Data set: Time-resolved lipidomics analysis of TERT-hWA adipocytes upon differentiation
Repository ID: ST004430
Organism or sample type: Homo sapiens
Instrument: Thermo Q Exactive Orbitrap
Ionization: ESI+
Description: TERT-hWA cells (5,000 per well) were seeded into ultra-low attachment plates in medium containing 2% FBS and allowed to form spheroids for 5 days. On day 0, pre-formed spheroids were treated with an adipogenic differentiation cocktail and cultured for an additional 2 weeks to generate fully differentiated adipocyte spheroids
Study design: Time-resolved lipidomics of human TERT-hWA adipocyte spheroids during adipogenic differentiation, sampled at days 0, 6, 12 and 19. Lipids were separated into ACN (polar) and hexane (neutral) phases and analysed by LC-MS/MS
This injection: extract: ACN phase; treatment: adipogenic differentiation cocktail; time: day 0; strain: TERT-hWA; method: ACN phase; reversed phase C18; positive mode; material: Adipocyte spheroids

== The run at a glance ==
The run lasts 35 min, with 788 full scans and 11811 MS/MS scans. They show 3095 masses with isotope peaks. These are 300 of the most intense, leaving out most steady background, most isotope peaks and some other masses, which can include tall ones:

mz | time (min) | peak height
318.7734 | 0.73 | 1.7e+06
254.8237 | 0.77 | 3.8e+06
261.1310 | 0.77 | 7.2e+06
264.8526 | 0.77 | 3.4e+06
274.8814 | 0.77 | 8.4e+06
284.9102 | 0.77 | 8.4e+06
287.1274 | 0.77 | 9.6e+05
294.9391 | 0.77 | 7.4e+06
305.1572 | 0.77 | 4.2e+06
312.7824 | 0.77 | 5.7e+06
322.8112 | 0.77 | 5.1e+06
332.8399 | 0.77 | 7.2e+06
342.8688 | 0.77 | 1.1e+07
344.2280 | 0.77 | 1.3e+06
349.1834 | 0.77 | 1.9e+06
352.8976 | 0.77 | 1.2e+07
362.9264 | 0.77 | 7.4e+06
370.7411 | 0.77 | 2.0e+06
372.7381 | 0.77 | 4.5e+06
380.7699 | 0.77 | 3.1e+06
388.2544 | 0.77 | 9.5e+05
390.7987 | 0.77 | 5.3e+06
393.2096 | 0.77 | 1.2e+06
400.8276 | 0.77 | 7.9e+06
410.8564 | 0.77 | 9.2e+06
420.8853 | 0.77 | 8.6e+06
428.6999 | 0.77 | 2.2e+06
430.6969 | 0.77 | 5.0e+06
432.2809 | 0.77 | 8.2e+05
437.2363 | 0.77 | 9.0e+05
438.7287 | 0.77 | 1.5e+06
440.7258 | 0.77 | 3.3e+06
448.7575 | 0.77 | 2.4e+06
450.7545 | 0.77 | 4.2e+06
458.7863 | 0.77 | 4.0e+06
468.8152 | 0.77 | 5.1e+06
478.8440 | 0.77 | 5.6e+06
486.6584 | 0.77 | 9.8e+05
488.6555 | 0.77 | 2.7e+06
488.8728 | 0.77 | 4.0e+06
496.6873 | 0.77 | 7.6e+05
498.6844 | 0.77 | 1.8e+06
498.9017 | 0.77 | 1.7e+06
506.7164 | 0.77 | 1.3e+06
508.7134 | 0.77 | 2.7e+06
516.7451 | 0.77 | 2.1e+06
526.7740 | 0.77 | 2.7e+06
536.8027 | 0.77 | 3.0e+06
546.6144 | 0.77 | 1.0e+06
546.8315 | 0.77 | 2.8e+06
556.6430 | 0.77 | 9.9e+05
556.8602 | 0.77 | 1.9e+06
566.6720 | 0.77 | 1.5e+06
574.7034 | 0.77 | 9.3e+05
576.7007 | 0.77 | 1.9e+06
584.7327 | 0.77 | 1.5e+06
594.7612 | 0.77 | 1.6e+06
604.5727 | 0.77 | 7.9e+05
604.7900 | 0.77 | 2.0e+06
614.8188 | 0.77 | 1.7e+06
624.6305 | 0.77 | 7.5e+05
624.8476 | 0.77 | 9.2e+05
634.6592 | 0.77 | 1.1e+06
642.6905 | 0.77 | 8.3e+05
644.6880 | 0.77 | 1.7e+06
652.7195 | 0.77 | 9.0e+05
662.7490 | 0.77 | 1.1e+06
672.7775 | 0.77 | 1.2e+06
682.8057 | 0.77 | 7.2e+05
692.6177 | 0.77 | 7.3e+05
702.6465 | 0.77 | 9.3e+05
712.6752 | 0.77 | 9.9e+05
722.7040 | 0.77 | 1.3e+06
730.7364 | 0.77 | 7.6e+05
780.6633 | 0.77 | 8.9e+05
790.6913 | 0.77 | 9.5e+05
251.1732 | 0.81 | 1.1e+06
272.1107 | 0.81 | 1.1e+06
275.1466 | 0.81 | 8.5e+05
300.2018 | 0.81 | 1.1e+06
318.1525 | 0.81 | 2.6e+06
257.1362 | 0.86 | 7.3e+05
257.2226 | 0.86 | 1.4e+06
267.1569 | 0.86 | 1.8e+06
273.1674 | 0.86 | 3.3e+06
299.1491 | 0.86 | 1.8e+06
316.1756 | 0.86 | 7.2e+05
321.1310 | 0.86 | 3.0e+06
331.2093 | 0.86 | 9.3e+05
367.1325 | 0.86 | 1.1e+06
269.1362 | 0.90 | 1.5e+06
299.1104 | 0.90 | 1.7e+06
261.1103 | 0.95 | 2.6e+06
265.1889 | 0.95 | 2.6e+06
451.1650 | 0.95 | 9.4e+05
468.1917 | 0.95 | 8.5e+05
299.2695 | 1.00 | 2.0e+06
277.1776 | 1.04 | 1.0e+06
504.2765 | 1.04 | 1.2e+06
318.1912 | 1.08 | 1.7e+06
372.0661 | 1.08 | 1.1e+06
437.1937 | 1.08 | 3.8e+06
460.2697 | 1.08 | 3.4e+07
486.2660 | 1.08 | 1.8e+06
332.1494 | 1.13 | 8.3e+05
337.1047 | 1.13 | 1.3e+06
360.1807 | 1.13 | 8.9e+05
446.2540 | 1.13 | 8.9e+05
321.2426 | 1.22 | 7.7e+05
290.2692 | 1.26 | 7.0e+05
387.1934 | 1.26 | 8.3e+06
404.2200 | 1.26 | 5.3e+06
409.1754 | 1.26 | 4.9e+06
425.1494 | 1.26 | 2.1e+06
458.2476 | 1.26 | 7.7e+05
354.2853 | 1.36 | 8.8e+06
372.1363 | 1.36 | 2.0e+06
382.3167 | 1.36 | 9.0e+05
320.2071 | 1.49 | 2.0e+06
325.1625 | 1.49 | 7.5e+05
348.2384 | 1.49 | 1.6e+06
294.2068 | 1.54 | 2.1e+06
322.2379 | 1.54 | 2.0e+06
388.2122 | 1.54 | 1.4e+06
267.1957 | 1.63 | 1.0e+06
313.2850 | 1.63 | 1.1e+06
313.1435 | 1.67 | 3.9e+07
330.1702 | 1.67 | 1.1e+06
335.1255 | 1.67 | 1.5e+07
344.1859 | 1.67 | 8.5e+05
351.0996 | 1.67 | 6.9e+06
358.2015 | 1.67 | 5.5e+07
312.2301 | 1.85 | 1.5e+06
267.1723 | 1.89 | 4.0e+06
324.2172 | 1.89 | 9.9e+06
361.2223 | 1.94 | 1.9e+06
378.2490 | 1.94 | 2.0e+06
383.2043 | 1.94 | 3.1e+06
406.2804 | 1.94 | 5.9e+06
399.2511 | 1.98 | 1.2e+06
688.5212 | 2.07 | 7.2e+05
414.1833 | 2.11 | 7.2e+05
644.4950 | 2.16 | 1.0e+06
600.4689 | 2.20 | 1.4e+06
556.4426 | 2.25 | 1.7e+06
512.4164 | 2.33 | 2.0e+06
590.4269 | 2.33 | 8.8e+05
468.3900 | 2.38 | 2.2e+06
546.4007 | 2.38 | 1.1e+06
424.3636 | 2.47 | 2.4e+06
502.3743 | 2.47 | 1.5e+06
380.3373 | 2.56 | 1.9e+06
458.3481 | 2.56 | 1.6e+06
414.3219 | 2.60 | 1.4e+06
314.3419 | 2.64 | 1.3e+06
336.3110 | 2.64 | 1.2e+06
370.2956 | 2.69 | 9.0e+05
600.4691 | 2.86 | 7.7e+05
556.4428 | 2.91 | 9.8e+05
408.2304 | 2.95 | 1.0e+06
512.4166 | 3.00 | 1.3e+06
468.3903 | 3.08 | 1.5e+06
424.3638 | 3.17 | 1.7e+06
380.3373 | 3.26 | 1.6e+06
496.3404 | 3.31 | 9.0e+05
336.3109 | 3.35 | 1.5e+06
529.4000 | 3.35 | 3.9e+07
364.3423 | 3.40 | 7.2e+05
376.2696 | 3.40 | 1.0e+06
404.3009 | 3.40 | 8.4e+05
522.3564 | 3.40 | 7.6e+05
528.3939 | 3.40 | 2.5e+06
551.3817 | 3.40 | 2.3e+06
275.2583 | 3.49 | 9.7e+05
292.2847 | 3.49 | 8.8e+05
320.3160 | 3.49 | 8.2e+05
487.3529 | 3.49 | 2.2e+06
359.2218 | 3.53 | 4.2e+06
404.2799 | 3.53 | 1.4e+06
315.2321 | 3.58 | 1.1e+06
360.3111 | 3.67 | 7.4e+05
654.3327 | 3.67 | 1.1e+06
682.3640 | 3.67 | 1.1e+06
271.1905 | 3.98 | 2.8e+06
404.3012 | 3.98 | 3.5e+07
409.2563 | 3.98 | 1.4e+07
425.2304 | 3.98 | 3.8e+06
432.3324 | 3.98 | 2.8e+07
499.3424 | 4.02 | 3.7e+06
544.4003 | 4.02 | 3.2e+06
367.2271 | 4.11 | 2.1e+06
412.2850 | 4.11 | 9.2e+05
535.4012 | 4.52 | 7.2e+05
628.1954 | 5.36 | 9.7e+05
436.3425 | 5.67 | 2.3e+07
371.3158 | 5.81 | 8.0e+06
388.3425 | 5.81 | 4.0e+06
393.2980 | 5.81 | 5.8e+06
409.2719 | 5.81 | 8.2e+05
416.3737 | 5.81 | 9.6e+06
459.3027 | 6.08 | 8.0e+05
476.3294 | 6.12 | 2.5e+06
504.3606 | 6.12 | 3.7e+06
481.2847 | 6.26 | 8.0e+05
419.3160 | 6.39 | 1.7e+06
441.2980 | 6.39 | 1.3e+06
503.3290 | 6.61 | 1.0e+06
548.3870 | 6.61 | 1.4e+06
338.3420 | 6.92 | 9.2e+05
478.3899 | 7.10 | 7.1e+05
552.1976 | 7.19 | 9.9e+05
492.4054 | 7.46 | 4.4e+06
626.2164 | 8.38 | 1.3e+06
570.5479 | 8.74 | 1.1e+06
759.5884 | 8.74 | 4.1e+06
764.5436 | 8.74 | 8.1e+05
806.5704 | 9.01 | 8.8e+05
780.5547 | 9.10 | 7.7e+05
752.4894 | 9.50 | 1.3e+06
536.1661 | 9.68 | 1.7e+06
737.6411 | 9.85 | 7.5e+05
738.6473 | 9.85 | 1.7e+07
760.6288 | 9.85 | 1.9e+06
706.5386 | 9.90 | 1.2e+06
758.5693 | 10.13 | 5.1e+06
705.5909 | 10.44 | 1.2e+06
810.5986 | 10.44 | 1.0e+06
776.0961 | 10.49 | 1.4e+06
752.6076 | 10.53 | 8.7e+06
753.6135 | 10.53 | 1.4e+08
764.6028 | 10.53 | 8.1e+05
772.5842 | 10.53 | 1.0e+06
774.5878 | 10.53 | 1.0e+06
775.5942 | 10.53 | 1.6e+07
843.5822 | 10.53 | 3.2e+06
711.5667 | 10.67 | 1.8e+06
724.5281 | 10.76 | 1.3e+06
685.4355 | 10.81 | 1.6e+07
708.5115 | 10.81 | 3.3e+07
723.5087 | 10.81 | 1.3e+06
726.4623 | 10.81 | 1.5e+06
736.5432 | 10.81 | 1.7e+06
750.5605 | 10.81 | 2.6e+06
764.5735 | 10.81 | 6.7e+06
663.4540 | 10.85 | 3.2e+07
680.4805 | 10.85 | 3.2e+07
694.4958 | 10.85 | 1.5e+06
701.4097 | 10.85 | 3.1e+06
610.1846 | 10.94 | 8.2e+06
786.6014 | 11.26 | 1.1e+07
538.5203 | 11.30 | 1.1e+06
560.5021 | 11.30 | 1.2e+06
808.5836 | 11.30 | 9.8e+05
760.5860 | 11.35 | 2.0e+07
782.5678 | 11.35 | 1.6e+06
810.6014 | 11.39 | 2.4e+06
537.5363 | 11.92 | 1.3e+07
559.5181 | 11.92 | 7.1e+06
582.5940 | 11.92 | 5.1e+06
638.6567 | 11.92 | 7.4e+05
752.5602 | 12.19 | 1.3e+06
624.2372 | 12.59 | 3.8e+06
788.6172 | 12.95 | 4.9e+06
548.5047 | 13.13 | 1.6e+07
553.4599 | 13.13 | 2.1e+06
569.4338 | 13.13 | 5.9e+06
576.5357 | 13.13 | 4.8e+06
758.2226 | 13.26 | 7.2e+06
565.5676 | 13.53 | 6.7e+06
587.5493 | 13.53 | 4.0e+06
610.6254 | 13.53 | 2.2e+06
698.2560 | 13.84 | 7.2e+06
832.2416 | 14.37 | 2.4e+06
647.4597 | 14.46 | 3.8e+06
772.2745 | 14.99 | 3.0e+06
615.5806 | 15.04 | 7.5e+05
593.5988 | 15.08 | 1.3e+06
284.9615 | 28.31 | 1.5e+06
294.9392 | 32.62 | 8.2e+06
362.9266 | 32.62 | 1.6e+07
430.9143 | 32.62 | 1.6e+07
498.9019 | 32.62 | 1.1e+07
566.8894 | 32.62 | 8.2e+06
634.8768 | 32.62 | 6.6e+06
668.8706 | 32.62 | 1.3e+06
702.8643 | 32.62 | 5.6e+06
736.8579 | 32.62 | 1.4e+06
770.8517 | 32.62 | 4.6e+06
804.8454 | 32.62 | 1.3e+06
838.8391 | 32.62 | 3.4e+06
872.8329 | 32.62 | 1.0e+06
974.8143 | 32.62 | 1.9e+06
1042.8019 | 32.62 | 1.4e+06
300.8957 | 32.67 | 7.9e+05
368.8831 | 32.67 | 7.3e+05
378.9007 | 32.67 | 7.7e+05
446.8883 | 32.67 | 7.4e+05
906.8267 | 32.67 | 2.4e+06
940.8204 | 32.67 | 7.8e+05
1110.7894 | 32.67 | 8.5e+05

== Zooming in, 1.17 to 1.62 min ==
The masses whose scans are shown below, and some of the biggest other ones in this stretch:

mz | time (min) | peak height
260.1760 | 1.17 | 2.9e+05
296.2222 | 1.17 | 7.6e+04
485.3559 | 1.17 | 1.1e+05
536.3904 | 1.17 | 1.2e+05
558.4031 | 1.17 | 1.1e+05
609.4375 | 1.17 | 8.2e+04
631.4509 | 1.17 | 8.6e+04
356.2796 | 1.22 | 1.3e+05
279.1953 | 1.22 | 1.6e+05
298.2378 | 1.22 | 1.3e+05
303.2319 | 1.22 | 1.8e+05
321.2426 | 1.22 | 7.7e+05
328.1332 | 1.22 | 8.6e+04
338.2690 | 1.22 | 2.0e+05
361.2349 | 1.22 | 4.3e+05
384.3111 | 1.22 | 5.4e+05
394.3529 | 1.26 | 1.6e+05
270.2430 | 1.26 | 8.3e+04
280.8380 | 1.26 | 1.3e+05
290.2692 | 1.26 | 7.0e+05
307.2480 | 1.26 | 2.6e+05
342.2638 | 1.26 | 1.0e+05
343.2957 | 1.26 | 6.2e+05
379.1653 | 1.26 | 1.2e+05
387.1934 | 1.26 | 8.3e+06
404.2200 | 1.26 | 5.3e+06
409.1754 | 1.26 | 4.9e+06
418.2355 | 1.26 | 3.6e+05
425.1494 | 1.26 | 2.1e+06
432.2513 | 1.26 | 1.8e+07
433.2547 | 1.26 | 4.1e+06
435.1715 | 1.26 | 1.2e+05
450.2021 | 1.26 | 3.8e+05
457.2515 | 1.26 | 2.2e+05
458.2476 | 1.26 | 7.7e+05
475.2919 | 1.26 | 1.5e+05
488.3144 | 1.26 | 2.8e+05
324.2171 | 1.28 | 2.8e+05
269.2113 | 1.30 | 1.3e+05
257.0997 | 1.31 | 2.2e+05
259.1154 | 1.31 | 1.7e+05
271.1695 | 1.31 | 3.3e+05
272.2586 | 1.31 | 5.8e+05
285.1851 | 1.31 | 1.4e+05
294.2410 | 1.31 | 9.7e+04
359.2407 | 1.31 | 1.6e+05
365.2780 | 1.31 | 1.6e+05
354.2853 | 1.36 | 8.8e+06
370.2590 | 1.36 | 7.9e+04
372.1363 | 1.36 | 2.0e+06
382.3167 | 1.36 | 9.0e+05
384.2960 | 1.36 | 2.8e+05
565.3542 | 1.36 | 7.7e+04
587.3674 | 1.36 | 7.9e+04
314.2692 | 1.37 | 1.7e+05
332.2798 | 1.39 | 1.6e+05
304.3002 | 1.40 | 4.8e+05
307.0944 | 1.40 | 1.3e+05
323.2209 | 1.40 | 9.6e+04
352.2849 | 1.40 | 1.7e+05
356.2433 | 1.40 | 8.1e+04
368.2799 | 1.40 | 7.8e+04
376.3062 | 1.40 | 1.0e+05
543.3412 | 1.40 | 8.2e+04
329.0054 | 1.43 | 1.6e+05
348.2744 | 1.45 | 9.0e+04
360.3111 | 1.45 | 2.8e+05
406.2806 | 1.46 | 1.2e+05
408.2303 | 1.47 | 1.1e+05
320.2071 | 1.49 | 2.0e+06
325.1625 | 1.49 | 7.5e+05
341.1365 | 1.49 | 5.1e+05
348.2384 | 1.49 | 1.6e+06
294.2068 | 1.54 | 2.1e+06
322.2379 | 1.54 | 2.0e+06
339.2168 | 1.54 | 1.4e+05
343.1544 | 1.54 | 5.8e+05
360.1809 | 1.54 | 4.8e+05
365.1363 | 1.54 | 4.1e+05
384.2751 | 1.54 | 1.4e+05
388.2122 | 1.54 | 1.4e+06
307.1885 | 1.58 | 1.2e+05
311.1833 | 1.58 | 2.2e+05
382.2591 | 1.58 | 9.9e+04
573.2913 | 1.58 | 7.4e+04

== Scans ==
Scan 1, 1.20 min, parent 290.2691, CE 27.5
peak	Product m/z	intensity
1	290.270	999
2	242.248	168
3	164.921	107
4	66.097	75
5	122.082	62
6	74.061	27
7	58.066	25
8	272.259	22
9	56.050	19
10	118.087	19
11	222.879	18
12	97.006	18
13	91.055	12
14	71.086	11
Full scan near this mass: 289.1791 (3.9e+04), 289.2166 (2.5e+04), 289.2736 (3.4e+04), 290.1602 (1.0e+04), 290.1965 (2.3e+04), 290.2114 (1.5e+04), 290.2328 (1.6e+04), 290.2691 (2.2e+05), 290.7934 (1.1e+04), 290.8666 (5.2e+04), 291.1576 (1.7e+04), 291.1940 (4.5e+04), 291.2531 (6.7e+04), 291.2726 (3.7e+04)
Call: C16H36NO3+; most likely C16H36NO3 as [M]+. No structure assigned. Class: Organonitrogen compounds.
Peaks: 56.050 C3H6N+ | 58.066 C3H8N+ | 71.086 C5H11+ | 74.061 C3H8NO+ | 91.055 C7H7+ | 118.087 C5H12NO2+ | 122.082 C4H12NO3+ | 242.248 C15H32NO+ | 272.259 C16H34NO2+ | 290.270 precursor
Ranked candidates for C16H36NO3 [M]+: dodecyl-hydroxy-bis(2-hydroxyethyl)azanium, CCCCCCCCCCCC[N+](O)(CCO)CCO, p=0.47 | CCCCCCCCCCCC[N+](CO)(CO)CCO (in silico), p=0.05 | other, p=0.48

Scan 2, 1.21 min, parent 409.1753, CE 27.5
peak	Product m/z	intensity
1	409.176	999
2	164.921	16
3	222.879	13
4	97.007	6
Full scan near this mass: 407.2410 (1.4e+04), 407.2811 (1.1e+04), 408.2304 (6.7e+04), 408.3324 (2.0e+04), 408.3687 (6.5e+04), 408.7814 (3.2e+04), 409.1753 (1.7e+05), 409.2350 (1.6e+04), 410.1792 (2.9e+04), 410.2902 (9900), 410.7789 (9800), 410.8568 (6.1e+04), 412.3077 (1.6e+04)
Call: Best ion formula, uncertain: C21H26N2NaO5+. This ion alone may not settle the call.

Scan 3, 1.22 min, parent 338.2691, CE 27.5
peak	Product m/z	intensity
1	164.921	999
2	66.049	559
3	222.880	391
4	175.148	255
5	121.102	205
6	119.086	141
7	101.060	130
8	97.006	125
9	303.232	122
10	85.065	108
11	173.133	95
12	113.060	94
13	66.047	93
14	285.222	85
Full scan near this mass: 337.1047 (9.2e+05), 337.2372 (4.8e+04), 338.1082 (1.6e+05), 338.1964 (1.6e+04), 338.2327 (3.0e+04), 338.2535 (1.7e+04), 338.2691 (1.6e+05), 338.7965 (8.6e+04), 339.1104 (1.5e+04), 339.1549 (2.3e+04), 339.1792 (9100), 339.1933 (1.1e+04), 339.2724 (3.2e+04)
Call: The ion is C20H36NO3+. This ion alone may not settle the call. Some main peaks are unassigned, so the spectrum may be mixed. The spectrum may be mixed.

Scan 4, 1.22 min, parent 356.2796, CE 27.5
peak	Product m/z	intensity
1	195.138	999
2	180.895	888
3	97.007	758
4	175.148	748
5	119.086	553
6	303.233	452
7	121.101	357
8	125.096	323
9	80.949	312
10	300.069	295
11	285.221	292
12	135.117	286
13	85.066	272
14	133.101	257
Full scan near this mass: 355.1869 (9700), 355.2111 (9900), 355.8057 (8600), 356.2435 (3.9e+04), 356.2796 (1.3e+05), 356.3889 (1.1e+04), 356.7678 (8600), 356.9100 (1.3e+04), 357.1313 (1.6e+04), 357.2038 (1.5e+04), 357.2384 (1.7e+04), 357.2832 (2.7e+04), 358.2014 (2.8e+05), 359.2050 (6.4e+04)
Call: Best ion formula, uncertain: C20H38NO4+. A better scan would help confirm this.
Peaks: 85.066 C5H9O+ | 119.086 C9H11+ | 121.101 C9H13+ | 125.096 C8H13O+ | 133.101 C10H13+ | 135.117 C10H15+ | 175.148 C13H19+ | 195.138 C12H19O2+ | 285.221 C20H29O+ | 303.233 C20H31O2+

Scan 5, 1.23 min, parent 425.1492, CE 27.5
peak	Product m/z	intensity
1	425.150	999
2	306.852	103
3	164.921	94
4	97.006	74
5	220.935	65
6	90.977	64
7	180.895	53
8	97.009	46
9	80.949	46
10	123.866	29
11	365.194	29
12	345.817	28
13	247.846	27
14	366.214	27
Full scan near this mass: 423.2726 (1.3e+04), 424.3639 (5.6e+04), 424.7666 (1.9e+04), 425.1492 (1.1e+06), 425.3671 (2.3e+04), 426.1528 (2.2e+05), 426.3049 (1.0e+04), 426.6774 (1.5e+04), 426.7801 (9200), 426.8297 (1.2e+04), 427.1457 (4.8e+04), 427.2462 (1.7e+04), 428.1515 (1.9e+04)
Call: Appears at about the same time as scan 2, and together they fit one molecule, C21H26N2O5, as [M+Na]+ there and [M+K]+ here. The ion is then C21H26KN2O5+.

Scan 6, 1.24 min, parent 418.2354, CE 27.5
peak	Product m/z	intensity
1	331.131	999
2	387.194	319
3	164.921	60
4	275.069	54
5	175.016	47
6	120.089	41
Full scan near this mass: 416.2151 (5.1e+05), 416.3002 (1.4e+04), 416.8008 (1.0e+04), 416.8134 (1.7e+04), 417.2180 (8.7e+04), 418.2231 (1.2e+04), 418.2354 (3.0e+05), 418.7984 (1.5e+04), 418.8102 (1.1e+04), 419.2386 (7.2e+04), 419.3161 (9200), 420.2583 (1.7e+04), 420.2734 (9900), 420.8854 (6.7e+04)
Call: Precursor loses CH5N to 387.194. Ranked ion formulas (unconfirmed): C20H37NO6P+ 0.42. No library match.

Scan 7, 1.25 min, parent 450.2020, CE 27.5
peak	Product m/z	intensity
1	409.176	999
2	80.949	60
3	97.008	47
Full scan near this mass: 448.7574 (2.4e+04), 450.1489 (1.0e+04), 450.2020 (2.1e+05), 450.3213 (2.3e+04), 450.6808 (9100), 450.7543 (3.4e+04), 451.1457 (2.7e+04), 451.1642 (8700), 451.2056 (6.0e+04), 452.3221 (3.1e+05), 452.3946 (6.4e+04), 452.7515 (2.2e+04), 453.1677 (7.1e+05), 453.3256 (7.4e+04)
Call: Ranked ion formulas (unconfirmed): C16H38NO9P2+ 0.08. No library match.

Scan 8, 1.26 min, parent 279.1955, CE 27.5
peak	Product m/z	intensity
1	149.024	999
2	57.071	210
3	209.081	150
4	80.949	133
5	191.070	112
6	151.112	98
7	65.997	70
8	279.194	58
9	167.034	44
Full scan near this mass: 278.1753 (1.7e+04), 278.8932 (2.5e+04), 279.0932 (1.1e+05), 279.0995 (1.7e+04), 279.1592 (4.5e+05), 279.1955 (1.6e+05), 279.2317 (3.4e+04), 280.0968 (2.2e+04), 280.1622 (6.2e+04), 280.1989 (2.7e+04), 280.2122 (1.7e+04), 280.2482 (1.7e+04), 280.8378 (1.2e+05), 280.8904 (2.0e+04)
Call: The ion is C17H27O3+. The spectrum may be mixed.

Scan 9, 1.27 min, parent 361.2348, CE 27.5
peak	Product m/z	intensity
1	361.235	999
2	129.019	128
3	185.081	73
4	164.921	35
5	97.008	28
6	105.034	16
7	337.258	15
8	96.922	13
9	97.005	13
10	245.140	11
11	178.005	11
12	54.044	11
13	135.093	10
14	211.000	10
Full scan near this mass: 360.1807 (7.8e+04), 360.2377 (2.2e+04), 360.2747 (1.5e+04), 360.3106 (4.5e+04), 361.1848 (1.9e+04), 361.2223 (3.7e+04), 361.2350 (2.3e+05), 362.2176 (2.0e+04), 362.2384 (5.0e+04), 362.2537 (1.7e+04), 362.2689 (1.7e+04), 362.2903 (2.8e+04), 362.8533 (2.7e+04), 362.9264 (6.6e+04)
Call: Best ion formula, uncertain: C20H34NaO4+. This ion alone may not settle the call.
Peaks: 105.034 C7H5O+ | 129.019 C5H5O4+ | 185.081 C9H13O4+ | 361.235 precursor

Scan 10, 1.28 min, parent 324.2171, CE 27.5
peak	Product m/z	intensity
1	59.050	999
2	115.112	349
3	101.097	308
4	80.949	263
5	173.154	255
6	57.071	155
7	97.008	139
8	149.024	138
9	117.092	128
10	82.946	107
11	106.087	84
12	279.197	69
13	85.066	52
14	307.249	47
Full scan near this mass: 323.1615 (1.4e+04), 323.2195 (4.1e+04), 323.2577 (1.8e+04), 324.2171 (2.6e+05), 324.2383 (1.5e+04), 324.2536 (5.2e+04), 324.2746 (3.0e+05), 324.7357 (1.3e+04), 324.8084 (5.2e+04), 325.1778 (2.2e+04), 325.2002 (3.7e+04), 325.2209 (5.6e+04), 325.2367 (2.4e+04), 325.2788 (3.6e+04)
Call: Best ion formula, uncertain: C18H30NO4+. A better scan would help confirm this. The spectrum may be mixed.
Peaks: 57.071 C4H9+ | 59.050 C3H7O+ | 85.066 C5H9O+ | 101.097 C6H13O+ | 115.112 C7H15O+ | 117.092 C6H13O2+ | 149.024 C8H5O3+ | 173.154 C10H21O2+ | 279.197 C17H27O3+

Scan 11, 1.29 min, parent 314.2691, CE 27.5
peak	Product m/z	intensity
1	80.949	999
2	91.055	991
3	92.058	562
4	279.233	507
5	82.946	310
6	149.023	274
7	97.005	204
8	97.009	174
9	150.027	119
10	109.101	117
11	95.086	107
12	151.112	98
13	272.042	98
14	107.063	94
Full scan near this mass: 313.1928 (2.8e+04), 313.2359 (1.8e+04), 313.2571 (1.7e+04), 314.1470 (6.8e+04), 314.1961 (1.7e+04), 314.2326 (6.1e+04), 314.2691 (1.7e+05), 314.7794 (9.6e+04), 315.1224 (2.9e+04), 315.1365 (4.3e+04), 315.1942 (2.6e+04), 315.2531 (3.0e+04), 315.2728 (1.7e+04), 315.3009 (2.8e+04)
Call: Best ion formula, uncertain: C18H36NO3+. Some main peaks are unassigned, so the spectrum may be mixed.

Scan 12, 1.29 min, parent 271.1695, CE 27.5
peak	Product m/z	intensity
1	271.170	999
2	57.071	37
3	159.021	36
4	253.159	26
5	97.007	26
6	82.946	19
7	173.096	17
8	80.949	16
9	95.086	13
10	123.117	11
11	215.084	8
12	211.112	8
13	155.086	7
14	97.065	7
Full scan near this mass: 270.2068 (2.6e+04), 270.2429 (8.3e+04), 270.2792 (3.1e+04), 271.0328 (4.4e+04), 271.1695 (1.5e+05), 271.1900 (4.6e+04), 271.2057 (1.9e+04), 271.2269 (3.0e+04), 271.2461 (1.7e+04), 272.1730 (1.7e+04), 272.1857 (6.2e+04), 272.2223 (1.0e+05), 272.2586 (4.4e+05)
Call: Best ion formula, uncertain: C18H23O2+. A better scan would help confirm this. The spectrum may be mixed.
Peaks: 57.071 C4H9+ | 95.086 C7H11+ | 97.065 C6H9O+ | 123.117 C9H15+ | 155.086 C12H11+ | 173.096 C12H13O+ | 211.112 C15H15O+ | 253.159 C18H21O+ | 271.170 precursor

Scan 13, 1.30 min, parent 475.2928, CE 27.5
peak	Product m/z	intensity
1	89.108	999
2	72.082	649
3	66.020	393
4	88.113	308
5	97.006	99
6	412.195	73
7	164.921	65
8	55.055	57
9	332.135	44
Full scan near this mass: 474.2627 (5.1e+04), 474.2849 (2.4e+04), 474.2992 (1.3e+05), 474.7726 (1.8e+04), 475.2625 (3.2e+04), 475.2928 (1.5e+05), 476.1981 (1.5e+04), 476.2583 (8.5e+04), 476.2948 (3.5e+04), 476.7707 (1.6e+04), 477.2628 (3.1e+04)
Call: Low-mass fragments fit 89.108 C4H13N2+, 88.113 C5H14N+. Formula: undetermined. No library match.

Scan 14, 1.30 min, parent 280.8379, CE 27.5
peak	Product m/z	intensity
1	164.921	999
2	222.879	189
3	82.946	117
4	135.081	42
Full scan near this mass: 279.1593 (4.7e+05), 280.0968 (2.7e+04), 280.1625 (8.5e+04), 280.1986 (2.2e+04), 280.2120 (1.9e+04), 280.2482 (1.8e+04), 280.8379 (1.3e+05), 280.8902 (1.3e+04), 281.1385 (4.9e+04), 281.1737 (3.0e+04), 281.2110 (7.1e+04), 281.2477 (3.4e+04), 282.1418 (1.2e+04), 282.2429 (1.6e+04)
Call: Reads as inorganic or metal-containing ion. The spectrum may be mixed.

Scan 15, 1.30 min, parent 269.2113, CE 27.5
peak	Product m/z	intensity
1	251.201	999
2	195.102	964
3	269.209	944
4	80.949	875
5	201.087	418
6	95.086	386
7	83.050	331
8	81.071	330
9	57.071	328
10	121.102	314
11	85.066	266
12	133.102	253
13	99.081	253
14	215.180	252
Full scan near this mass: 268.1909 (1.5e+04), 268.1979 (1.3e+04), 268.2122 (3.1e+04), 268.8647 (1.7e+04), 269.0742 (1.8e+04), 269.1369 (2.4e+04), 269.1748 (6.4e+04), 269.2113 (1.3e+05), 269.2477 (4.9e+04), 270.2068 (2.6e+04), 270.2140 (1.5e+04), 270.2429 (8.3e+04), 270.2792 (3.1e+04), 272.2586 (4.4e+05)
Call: Precursor loses H2O to 251.201. Low-mass fragments fit 121.102 C9H13+, 99.081 C6H11O+, 95.086 C7H11+, 83.050 C5H7O+. Formula: undetermined. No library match. The spectrum may be mixed.

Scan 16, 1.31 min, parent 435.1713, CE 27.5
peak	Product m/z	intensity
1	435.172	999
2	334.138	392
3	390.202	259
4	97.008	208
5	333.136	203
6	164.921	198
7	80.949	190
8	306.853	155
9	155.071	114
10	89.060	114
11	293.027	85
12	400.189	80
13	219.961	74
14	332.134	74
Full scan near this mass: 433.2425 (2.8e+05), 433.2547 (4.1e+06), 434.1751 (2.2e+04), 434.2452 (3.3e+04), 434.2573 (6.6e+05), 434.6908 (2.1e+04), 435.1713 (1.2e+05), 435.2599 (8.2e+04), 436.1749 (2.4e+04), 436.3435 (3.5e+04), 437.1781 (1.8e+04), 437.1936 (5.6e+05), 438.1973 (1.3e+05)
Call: Low-mass fragments fit 155.071 C8H11O3+, 89.060 C4H9O2+. Possible markers: 89.060 (polyethylene glycol unit). Formula: undetermined. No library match.

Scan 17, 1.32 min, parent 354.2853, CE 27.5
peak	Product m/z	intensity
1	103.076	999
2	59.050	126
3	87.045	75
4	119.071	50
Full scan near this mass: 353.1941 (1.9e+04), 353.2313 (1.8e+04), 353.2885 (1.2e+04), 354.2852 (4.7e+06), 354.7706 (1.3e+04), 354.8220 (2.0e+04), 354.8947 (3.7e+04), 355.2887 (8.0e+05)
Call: C17H40NO6+; most likely C17H36O6 as [M+NH4]+. No structure assigned. Class: Organooxygen compounds.
Peaks: 59.050 C3H7O+ | 87.045 C4H7O2+ | 103.076 C5H11O2+ | 119.071 C5H11O3+
Ranked candidates for C17H36O6 [M+NH4]+: CCCCOCCOCCOCOCCOCCOCCCC, p=0.33 | other, p=0.67

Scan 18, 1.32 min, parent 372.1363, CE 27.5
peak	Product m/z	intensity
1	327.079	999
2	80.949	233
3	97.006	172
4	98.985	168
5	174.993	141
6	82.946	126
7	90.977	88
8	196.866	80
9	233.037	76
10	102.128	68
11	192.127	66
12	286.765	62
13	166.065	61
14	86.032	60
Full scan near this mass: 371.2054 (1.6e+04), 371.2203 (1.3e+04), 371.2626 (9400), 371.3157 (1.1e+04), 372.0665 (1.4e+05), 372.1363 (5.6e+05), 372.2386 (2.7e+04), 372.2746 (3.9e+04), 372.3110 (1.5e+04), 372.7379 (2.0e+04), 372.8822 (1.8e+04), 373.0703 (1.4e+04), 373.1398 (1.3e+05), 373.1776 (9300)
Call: Precursor loses C2H7N to 327.079. Low-mass fragments fit 102.128 C6H16N+. Formula: undetermined. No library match.

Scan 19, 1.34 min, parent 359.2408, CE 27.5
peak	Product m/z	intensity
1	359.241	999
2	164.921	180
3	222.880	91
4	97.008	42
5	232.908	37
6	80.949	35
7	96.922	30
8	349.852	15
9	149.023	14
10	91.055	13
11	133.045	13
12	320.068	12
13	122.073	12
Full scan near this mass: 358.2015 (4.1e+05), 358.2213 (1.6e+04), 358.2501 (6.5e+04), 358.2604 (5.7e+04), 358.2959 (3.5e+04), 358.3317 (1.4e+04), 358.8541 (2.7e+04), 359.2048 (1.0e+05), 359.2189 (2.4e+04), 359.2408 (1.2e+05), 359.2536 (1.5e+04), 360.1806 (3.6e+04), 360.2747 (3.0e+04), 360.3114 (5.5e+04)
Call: Appears at about the same time as scan 17, and the two masses fit one molecule, C17H36O6, as [M+NH4]+ there and [M+Na]+ here. That would make the ion C17H36NaO6+.

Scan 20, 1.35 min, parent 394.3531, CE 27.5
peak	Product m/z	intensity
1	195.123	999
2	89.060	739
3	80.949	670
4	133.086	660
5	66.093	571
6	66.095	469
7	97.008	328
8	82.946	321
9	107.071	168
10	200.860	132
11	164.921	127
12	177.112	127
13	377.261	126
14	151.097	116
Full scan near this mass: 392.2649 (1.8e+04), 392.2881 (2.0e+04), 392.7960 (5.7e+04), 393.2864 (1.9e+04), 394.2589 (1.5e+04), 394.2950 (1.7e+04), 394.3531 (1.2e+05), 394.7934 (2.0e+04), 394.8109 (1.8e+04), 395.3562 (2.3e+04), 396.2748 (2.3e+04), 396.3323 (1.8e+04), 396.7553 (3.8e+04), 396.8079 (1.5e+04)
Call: Best ion formula, uncertain: C21H48NO5+. This spectrum alone may not be enough to confirm it. Some main peaks are unassigned, so the spectrum may be mixed.

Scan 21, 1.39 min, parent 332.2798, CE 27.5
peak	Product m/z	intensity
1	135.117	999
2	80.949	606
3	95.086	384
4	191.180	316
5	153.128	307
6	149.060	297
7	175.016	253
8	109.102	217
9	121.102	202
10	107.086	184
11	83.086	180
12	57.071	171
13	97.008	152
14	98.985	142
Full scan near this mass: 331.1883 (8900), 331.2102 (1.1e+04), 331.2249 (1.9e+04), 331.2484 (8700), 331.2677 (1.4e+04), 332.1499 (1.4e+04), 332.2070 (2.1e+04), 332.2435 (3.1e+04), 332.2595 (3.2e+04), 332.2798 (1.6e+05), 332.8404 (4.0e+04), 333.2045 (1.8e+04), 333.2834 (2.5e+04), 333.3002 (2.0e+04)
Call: C18H38NO4+; most likely C18H34O4 as [M+NH4]+. No structure assigned.
Peaks: 57.071 C4H9+ | 83.086 C6H11+ | 95.086 C7H11+ | 107.086 C8H11+ | 109.102 C8H13+ | 121.102 C9H13+ | 135.117 C10H15+ | 153.128 C10H17O+

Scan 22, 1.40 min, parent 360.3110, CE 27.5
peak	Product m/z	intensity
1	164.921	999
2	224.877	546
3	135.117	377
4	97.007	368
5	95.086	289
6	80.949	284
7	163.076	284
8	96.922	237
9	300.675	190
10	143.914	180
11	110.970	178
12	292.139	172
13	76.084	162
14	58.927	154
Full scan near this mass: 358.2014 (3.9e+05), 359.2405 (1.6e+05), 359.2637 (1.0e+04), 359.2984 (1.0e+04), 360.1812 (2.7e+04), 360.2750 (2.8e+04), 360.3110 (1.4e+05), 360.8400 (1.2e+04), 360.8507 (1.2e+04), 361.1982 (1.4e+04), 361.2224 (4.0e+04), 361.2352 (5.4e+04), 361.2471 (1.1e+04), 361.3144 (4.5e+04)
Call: Low-mass fragments fit 135.117 C10H15+, 95.086 C7H11+. Formula: undetermined. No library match.

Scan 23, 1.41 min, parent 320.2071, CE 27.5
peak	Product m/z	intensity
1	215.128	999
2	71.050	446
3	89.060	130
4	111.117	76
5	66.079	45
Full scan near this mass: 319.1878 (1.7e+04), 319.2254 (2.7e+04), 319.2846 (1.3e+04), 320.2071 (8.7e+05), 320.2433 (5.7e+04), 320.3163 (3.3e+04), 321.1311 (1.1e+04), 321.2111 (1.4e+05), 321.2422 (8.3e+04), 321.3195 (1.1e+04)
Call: Likely Tributyrin (C4:0), CCCC(=O)OCC(COC(=O)CCC)OC(=O)CCC (C15H26O6, [M+NH4]+).
Peaks: 71.050 C4H7O+ | 89.060 C4H9O2+ | 111.117 C8H15+ | 215.128 C11H19O4+
Ranked candidates for C15H26O6 [M+NH4]+: Tributyrin (C4:0), CCCC(=O)OCC(COC(=O)CCC)OC(=O)CCC, p=0.80 | 2,3-bis(2-methylpropanoyloxy)propyl 2-methylpropanoate, CC(C)C(=O)OCC(COC(=O)C(C)C)OC(=O)C(C)C, p=0.04 | other, p=0.16

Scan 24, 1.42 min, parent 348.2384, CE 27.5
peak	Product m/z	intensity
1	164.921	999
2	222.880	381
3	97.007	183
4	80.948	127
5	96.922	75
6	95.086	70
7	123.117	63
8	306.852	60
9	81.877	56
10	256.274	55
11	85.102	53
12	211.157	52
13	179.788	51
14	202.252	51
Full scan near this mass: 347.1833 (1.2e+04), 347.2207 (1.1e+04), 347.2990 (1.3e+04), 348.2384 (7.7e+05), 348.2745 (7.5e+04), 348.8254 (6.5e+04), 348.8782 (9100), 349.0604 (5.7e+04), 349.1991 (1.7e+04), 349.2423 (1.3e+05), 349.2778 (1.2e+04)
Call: Best ion formula, uncertain: C17H34NO6+. This spectrum alone may not be enough to confirm it. Some main peaks are unassigned, so the spectrum may be mixed.

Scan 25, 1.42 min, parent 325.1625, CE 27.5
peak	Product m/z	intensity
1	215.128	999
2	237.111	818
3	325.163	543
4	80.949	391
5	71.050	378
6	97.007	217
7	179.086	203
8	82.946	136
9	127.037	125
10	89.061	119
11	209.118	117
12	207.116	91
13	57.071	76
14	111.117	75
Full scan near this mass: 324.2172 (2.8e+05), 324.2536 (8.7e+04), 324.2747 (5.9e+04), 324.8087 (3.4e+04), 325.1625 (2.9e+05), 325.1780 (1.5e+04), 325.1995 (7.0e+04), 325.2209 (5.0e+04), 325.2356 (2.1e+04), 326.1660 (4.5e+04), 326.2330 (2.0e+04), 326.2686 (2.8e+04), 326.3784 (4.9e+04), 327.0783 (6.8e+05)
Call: Appears at about the same time as scan 23, and the two masses fit one molecule, C15H26O6, as [M+NH4]+ there and [M+Na]+ here. Likely Tributyrin (C4:0), CCCC(=O)OCC(COC(=O)CCC)OC(=O)CCC (C15H26O6, [M+Na]+). Class: Glycerolipids.
Peaks: 57.071 C4H9+ | 71.050 C4H7O+ | 89.061 C4H9O2+ | 111.117 C8H15+ | 127.037 C4H8NaO3+ | 209.118 C12H17O3+ | 215.128 C11H19O4+ | 237.111 C11H18NaO4+ | 325.163 precursor
Ranked candidates for C15H26O6 [M+Na]+: Tributyrin (C4:0), CCCC(=O)OCC(COC(=O)CCC)OC(=O)CCC, p=0.83 | 1,1-di(butanoyloxy)propyl butanoate, CCCC(=O)OC(CC)(OC(=O)CCC)OC(=O)CCC, p=0.04 | 2,3-bis(2-methylpropanoyloxy)propyl 2-methylpropanoate, CC(C)C(=O)OCC(COC(=O)C(C)C)OC(=O)C(C)C, p=0.03 | other, p=0.10

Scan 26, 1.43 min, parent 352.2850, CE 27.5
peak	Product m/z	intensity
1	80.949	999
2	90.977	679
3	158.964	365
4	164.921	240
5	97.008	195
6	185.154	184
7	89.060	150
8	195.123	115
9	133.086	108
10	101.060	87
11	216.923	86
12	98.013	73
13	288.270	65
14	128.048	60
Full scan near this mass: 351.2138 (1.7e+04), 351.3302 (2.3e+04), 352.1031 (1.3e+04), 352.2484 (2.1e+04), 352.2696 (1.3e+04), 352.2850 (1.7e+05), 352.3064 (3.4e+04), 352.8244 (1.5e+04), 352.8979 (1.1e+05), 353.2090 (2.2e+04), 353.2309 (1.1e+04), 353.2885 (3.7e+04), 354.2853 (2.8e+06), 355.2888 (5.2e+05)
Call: Low-mass fragments fit 133.086 C6H13O3+, 101.060 C5H9O2+, 89.060 C4H9O2+. Possible markers: 89.060 (polyethylene glycol unit). Formula: undetermined. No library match.

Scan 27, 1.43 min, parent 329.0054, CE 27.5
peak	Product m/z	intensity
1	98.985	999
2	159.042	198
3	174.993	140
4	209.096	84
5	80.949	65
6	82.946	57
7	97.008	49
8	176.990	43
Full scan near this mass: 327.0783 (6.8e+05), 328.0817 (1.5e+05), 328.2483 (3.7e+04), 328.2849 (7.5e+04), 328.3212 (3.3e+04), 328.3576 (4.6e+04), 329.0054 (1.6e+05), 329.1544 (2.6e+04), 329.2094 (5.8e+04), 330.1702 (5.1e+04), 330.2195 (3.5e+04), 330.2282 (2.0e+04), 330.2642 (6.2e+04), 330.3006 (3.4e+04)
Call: Best ion formula, uncertain: C9H19Cl3O4P+. What was isolated is the M+2 isotope of that ion. The spectrum may be mixed.

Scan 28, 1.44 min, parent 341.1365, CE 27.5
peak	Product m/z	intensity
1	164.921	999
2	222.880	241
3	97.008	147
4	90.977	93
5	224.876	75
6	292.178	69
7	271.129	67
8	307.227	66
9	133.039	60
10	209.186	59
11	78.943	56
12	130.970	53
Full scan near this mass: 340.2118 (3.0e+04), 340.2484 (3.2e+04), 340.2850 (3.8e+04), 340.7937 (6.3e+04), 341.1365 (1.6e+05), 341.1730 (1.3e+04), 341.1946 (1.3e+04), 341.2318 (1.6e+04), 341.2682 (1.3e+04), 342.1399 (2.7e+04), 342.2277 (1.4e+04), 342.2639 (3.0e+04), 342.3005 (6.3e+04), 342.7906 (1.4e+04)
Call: Comes out with scan 23, and the two masses fit one molecule, C15H26O6, as [M+NH4]+ there and [M+K]+ here. The ion is then C15H26KO6+.

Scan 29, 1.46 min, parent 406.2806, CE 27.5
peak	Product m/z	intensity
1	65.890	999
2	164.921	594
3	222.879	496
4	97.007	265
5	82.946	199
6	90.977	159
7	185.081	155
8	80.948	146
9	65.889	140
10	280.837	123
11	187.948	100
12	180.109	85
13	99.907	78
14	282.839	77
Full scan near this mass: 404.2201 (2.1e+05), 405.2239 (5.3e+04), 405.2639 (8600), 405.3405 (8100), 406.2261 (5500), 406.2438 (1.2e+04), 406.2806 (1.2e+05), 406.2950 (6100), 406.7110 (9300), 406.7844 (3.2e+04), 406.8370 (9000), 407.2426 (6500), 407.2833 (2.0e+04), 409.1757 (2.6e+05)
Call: Best ion formula, uncertain: C20H40NO7+. Some main peaks are unassigned, so the spectrum may be mixed.

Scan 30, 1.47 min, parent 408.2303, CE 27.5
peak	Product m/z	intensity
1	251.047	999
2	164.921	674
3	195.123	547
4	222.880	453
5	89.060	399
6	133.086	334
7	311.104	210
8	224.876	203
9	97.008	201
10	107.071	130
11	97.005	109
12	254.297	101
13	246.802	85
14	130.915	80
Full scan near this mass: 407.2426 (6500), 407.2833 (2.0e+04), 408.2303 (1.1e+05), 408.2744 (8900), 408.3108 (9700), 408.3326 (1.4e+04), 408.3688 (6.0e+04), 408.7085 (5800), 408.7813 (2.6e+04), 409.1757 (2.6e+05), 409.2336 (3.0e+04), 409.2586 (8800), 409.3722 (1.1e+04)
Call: Low-mass fragments fit 133.086 C6H13O3+, 107.071 C4H11O3+. Possible markers: 133.086 (polyethylene glycol unit). Formula: undetermined. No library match.

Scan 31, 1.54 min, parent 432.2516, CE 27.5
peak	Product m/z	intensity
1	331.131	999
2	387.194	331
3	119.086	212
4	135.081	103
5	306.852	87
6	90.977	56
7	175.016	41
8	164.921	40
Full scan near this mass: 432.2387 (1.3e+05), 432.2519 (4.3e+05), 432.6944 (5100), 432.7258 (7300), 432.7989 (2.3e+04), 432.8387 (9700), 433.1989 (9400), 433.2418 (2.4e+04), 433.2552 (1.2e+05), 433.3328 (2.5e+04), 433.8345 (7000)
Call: Precursor loses C2H7N to 387.194. Ranked ion formulas (unconfirmed): C21H39NO6P+ 0.71. Assuming C21H39NO6P+: fragments: 387.194 C19H32O6P+, 331.131 C15H24O6P+, 175.016 C6H8O4P+, 135.081 C9H11O+, 119.086 C9H11+. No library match.

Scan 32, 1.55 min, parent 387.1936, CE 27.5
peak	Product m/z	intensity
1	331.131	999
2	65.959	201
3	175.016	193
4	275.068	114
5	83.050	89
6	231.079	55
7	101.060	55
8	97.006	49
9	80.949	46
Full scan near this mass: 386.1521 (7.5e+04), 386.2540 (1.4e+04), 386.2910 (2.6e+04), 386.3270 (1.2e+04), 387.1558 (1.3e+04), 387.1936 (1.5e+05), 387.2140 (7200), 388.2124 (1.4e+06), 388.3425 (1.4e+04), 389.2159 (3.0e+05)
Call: This mass peaks at the same time as that of scan 2, and together they fit one molecule, C21H26N2O5, as [M+Na]+ there and [M+H]+ here. Going by this scan only: Precursor loses C4H8 to 331.131. Low-mass fragments fit 101.060 C5H9O2+. Ranked ion formulas (unconfirmed): C19H32O6P+ 0.43. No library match.

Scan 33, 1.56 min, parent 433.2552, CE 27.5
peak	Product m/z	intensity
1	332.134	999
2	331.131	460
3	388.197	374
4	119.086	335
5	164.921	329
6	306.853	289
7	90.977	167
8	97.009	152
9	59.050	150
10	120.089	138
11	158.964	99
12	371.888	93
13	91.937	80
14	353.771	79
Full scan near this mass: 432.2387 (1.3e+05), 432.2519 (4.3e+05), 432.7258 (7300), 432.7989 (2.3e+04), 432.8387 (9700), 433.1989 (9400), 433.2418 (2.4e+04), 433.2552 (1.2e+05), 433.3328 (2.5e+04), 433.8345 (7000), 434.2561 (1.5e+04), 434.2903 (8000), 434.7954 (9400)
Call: Precursor loses C2H7N to 388.197. Low-mass fragments fit 119.086 C9H11+. Formula: undetermined. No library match.

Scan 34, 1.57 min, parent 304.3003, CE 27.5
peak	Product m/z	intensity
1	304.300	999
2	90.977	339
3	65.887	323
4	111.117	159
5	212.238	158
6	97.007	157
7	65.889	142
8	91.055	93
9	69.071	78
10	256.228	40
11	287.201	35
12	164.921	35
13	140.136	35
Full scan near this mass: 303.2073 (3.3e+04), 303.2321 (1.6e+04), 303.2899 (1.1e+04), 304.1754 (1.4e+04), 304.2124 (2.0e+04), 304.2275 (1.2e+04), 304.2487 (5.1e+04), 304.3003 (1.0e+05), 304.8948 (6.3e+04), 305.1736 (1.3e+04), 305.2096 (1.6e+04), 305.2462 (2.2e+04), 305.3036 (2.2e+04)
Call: Best ion formula, uncertain: C21H38N+. The spectrum may be mixed.

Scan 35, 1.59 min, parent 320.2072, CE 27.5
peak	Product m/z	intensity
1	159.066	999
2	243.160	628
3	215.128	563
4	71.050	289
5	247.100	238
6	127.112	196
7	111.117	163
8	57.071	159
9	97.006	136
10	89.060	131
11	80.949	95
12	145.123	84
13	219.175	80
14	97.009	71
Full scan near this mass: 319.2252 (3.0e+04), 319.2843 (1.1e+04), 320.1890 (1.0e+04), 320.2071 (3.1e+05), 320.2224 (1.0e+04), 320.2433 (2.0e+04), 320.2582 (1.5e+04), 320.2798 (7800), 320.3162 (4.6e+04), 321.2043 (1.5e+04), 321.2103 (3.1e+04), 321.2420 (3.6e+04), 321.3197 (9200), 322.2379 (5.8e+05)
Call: Best ion formula, uncertain: C15H30NO6+.
Peaks: 57.071 C4H9+ | 71.050 C4H7O+ | 89.060 C4H9O2+ | 111.117 C8H15+ | 127.112 C8H15O+ | 145.123 C8H17O2+ | 159.066 C7H11O4+ | 215.128 C11H19O4+ | 243.160 C13H23O4+

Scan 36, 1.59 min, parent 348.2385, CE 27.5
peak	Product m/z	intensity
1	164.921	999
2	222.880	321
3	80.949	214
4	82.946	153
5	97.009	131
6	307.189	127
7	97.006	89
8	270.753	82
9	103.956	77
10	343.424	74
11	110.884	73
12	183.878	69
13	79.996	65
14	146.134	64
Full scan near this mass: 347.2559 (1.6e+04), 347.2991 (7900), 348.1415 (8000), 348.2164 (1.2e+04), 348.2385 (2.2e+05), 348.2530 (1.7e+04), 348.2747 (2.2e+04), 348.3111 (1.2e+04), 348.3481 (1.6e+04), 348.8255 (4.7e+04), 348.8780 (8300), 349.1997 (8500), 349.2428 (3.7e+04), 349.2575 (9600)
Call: Best ion formula, uncertain: C17H34NO6+. This spectrum alone may not be enough to confirm it. Some main peaks are unassigned, so the spectrum may be mixed.

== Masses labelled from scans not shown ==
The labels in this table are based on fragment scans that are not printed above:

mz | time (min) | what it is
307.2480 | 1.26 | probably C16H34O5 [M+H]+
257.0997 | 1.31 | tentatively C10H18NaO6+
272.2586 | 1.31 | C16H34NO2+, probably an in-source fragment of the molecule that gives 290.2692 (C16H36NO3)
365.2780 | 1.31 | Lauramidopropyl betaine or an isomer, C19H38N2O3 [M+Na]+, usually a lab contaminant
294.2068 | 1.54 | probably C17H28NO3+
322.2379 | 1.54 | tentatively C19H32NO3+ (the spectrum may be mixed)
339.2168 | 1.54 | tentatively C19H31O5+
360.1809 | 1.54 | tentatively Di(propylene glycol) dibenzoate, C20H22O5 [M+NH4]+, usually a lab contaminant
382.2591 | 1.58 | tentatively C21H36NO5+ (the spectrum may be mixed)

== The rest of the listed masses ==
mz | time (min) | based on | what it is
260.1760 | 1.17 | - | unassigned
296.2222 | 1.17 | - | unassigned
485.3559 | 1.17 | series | likely an ethoxylated polymer, in a series 44.026 Da apart in neutral mass
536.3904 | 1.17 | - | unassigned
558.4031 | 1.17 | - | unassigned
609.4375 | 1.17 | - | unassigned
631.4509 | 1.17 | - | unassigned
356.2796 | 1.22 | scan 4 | tentatively C20H38NO4+
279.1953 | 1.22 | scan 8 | probably C17H27O3+ (the spectrum may be mixed)
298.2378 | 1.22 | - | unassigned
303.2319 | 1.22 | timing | probably [M+H-H2O]+ of the molecule that gives 338.2690 (C20H32O3)
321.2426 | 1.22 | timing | probably [M+H]+ of the molecule that gives 338.2690 (C20H32O3)
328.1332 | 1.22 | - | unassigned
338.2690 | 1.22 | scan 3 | probably C20H36NO3+ (the spectrum may be mixed), which with 321.2426 and 303.2319 fits [M+NH4]+ of C20H32O3
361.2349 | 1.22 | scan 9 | tentatively C20H34NaO4+
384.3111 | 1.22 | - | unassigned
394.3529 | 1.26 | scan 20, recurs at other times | tentatively C21H48NO5+ (the spectrum may be mixed) (perhaps background, or a peak's tail)
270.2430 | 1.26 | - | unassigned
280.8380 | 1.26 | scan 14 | probably an inorganic or metal-containing ion
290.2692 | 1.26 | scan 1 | probably C16H36NO3 [M]+
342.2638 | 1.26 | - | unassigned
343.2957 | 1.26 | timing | probably [M+H]+ of the molecule that gives 365.2780 (Lauramidopropyl betaine or an isomer), usually a lab contaminant
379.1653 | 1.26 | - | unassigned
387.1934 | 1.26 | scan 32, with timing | probably [M+H]+ of the molecule that gives 409.1754 (tentatively C21H26N2O5)
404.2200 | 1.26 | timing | probably [M+NH4]+ of the molecule that gives 409.1754 (tentatively C21H26N2O5)
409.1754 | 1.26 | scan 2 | tentatively C21H26N2NaO5+, which with 387.1934, 404.2200 and 425.1494 fits [M+Na]+ of C21H26N2O5
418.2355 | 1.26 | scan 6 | unassigned
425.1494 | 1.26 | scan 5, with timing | probably [M+K]+ of the molecule that gives 409.1754 (tentatively C21H26N2O5)
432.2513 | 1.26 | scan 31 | unassigned
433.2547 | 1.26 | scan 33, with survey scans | probably an isotope peak of 432.2513
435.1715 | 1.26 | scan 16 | unassigned
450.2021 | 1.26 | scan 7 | unassigned
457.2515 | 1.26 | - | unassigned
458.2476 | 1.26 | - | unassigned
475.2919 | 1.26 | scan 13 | unassigned
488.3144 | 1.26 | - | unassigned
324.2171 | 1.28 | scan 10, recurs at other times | tentatively C18H30NO4+ (the spectrum may be mixed) (perhaps background, or a peak's tail)
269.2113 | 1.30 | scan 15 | unassigned
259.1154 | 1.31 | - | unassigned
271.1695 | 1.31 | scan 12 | tentatively C18H23O2+ (the spectrum may be mixed)
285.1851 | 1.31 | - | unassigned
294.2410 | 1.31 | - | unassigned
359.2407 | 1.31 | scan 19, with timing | probably [M+Na]+ of the molecule that gives 354.2853 (C17H36O6)
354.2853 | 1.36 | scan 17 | probably C17H36O6 [M+NH4]+
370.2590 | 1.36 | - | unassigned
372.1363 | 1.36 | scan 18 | unassigned
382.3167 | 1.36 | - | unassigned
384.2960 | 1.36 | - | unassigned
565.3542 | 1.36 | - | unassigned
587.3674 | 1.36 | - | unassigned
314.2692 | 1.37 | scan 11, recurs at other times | tentatively C18H36NO3+ (the spectrum may be mixed) (perhaps background, or a peak's tail)
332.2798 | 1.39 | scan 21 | probably C18H34O4 [M+NH4]+
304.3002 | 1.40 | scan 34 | tentatively C21H38N+ (the spectrum may be mixed)
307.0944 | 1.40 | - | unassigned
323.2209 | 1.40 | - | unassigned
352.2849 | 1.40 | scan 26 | unassigned
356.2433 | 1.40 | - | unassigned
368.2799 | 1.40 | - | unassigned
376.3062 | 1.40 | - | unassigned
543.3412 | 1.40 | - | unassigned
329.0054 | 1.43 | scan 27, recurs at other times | perhaps an isotope peak of C9H19Cl3O4P+ (perhaps background, or a peak's tail)
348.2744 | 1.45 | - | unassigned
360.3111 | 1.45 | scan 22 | unassigned
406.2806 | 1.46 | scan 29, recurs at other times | tentatively C20H40NO7+ (the spectrum may be mixed) (perhaps background, or a peak's tail)
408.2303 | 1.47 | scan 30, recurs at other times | unassigned (perhaps background, or a peak's tail)
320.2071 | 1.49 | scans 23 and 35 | likely Tributyrin (C4:0), C15H26O6 [M+NH4]+
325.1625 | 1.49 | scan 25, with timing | probably [M+Na]+ of the molecule that gives 320.2071 (likely Tributyrin (C4:0))
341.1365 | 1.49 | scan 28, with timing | probably [M+K]+ of the molecule that gives 320.2071 (likely Tributyrin (C4:0))
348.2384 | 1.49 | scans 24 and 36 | tentatively C17H34NO6+ (the spectrum may be mixed)
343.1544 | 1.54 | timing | probably [M+H]+ of the molecule that gives 360.1809 (tentatively Di(propylene glycol) dibenzoate), usually a lab contaminant
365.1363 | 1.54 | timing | probably [M+Na]+ of the molecule that gives 360.1809 (tentatively Di(propylene glycol) dibenzoate), usually a lab contaminant
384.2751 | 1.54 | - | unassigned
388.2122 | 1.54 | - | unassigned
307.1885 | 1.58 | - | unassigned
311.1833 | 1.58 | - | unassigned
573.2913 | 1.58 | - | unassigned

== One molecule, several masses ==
- At 1.22 min, 3 masses probably come from one molecule, C20H32O3: 338.2690 [M+NH4]+, 321.2426 [M+H]+ and 303.2319 [M+H-H2O]+.
- At 1.26 min, 2 masses probably come from one molecule, C16H36NO3: 290.2692 [M]+ and 272.2586 fragment.
- At 1.26 min, 4 masses probably come from one molecule, C21H26N2O5: 409.1754 [M+Na]+, 387.1934 [M+H]+, 404.2200 [M+NH4]+ and 425.1494 [M+K]+.
- At 1.31 min, 2 masses probably come from one molecule, Lauramidopropyl betaine or an isomer (C19H38N2O3), usually a lab contaminant: 365.2780 [M+Na]+ and 343.2957 [M+H]+.
- At 1.36 min, 2 masses probably come from one molecule, C17H36O6: 354.2853 [M+NH4]+ and 359.2407 [M+Na]+.
- At 1.49 min, 3 masses probably come from one molecule, likely Tributyrin (C4:0) (C15H26O6): 320.2071 [M+NH4]+, 325.1625 [M+Na]+ and 341.1365 [M+K]+.
- At 1.54 min, 3 masses probably come from one molecule, tentatively Di(propylene glycol) dibenzoate (C20H22O5), usually a lab contaminant: 360.1809 [M+NH4]+, 343.1544 [M+H]+ and 365.1363 [M+Na]+.